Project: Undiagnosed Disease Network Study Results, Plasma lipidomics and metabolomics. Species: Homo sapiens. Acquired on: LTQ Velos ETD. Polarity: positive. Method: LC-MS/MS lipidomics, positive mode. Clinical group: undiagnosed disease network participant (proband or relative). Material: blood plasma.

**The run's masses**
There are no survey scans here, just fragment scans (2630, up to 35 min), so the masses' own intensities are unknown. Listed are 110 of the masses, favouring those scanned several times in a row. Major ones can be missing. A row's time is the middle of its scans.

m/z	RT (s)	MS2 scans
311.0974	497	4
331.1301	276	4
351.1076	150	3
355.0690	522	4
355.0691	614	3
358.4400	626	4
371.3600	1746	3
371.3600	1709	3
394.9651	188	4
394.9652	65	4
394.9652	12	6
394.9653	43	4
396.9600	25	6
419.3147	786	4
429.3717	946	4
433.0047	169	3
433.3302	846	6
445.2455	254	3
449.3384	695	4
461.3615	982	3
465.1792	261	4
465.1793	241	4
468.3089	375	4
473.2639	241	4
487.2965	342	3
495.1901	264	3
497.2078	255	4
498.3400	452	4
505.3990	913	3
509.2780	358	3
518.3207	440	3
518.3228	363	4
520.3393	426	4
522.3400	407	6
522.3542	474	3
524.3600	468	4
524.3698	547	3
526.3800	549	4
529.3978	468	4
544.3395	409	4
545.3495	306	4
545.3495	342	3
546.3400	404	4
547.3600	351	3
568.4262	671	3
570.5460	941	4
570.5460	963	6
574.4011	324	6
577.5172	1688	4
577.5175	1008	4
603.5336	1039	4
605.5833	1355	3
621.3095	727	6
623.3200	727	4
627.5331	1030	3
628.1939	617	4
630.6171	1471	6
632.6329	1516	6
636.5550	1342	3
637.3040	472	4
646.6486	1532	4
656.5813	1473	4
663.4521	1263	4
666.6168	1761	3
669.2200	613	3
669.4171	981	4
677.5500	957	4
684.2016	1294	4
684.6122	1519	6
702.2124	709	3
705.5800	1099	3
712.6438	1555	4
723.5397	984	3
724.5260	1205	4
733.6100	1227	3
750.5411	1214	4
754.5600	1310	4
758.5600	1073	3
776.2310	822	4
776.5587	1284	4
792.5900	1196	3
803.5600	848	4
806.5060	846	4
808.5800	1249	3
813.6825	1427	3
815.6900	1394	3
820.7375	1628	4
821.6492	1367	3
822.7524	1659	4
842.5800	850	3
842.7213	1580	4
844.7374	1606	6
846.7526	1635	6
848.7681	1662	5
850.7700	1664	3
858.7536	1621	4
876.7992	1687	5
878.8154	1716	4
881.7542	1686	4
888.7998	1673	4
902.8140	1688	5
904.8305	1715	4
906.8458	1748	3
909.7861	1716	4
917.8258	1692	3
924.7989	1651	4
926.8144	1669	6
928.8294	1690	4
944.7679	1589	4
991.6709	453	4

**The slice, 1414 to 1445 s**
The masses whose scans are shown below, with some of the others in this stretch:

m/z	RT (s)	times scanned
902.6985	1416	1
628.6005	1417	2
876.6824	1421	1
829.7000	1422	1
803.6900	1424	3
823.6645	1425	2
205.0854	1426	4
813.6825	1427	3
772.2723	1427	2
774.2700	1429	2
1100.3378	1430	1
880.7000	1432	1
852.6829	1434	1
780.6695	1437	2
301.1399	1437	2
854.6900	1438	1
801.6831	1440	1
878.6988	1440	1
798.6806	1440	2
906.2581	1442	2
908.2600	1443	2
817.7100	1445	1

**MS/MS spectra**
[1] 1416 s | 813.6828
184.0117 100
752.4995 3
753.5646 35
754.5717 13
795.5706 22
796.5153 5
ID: Tentative composition C47H94N2O6P+.

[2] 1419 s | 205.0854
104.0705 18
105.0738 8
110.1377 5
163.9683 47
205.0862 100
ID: Ion formula C12H13O3+; adduct and structure open. A better scan would help confirm this.

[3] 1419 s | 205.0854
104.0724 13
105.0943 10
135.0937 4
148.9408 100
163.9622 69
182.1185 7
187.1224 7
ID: Ion formula C12H13O3+; adduct and structure open. A better scan would help confirm this. Much of the strong signal is not assigned to this ion.

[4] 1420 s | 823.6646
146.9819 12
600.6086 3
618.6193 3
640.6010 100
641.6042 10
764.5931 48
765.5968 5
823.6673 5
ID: C46H93N2NaO6P+; most likely C46H93N2O6P as [M+Na]+. No structure assigned. Class: Sphingolipids.
Peak formulas, by exact mass: m/z 146.9819 C2H5NaO4P+ | m/z 764.5931 C43H84NNaO6P+ (loss of C3H9N) | m/z 823.6673 C46H93N2NaO6P+ (precursor)

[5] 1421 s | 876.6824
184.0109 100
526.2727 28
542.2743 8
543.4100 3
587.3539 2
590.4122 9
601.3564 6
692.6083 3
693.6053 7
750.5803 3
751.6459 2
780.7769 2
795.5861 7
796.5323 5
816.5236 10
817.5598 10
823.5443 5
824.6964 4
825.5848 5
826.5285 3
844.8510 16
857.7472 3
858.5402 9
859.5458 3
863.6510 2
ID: Tentative composition C52H95NO7P+. A better scan would help confirm this. Much of the strong signal is not assigned to this ion.

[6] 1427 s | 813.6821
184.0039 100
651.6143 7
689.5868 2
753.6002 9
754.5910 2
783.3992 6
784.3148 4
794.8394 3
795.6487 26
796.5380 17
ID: Probably SM 42:2;O2, C47H93N2O6P, as [M+H]+. A better scan would help confirm this.
Peak formulas, by exact mass: m/z 184.0039 C6H5N2O3P+• | m/z 795.6487 C47H90NO6P+•

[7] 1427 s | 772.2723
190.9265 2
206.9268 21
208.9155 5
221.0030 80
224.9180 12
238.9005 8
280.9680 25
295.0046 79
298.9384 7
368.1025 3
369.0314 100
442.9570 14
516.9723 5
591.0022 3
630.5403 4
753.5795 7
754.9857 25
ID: Likely siloxane background ion. A better scan would help confirm this.

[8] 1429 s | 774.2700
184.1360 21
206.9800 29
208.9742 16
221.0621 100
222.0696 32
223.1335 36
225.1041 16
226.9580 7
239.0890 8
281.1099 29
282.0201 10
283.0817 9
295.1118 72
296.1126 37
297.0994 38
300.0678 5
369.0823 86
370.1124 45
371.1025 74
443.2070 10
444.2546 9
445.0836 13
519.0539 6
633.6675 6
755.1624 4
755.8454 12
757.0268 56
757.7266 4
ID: Likely siloxane background ion. A better scan would help confirm this.

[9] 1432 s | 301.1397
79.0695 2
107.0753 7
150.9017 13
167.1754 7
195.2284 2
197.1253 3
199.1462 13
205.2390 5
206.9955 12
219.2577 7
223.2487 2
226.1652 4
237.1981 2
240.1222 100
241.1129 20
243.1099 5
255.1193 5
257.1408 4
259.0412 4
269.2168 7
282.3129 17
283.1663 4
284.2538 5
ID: Tentative composition C16H22NaO4+. This ion alone may not settle the call. Much of the strong signal is not assigned to this ion.

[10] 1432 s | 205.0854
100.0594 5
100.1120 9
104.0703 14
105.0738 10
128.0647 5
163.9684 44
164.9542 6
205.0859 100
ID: By mass alone: 100.1120 C6H14N+.

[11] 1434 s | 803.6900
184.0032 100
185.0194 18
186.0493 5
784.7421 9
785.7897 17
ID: Tentative composition C46H94N2O6P+. The selected precursor is its M+2 isotope peak.

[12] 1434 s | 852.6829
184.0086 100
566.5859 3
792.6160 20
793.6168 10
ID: Ion formula C50H95NO7P+; adduct and structure open. A better scan would help confirm this.

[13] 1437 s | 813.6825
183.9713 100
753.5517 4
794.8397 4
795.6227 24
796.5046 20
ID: Tentative composition C47H94N2O6P+. A better scan would help confirm this. Much of the strong signal is not assigned to this ion.

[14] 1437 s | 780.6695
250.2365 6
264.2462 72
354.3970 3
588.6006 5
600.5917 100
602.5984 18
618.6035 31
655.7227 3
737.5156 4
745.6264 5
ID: Ion formula C47H90NO7+; adduct and structure open. A better scan would help confirm this.

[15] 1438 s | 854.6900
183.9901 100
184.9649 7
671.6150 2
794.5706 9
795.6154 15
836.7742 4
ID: Tentative composition C50H95NO7P+. The selected precursor is its M+2 isotope peak.

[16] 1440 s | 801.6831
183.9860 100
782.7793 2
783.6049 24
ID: Tentative composition C46H94N2O6P+. A better scan would help confirm this.

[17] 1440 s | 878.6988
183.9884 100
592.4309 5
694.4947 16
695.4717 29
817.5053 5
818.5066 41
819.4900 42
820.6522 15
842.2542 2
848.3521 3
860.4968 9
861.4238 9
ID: Tentative composition C52H97NO7P+. A better scan would help confirm this.

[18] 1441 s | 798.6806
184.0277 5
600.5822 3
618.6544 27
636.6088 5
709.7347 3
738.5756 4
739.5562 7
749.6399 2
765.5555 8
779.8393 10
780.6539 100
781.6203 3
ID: Tentative composition C47H92NO8+. A better scan would help confirm this.

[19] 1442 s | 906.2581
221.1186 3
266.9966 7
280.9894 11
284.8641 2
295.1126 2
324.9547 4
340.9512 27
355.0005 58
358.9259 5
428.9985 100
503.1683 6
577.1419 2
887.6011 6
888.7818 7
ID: Likely siloxane background ion. A better scan would help confirm this.

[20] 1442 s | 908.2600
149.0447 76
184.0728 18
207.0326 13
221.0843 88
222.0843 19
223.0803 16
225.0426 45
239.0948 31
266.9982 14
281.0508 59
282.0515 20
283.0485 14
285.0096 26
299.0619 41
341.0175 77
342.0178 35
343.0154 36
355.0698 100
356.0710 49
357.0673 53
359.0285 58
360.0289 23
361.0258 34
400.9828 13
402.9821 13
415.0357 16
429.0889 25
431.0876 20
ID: By mass alone: 149.0447 C5H9O5+.

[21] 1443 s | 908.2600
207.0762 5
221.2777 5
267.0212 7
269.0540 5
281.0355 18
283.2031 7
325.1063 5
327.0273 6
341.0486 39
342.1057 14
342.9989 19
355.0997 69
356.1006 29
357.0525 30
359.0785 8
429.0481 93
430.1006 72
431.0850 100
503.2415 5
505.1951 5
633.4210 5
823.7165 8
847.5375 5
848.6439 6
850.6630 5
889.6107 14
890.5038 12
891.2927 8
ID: Likely siloxane background ion. A better scan would help confirm this.

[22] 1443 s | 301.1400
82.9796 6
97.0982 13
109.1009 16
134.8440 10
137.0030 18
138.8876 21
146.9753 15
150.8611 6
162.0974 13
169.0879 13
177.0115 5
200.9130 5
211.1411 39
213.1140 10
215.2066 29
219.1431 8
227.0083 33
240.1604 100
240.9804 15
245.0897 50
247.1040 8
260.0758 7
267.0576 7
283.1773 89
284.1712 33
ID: Ion formula C16H22NaO4+; adduct and structure open. This ion alone may not settle the call. Much of the strong signal is not assigned to this ion.

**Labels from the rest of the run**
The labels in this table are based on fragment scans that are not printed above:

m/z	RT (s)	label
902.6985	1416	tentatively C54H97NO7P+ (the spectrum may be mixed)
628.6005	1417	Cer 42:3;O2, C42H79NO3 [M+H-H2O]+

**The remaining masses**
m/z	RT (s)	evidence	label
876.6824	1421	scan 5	tentatively C52H95NO7P+ (the spectrum may be mixed)
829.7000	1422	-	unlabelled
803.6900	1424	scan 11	perhaps an isotope peak of C46H94N2O6P+
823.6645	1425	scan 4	probably C46H93N2O6P [M+Na]+
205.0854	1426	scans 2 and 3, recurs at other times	probably C12H13O3+ (perhaps background, or a peak's tail)
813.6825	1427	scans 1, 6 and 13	likely SM 42:2;O2, C47H93N2O6P [M+H]+
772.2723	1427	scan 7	probably a siloxane background ion
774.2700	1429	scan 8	probably a siloxane background ion
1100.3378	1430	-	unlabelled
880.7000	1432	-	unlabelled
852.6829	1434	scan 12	probably C50H95NO7P+
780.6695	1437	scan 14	probably C47H90NO7+
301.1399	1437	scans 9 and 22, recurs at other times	tentatively C16H22NaO4+ (the spectrum may be mixed) (perhaps background, or a peak's tail)
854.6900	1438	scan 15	perhaps an isotope peak of C50H95NO7P+
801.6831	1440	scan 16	tentatively C46H94N2O6P+
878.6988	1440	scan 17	tentatively C52H97NO7P+
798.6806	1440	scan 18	tentatively C47H92NO8+
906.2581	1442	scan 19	probably a siloxane background ion
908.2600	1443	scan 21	probably a siloxane background ion
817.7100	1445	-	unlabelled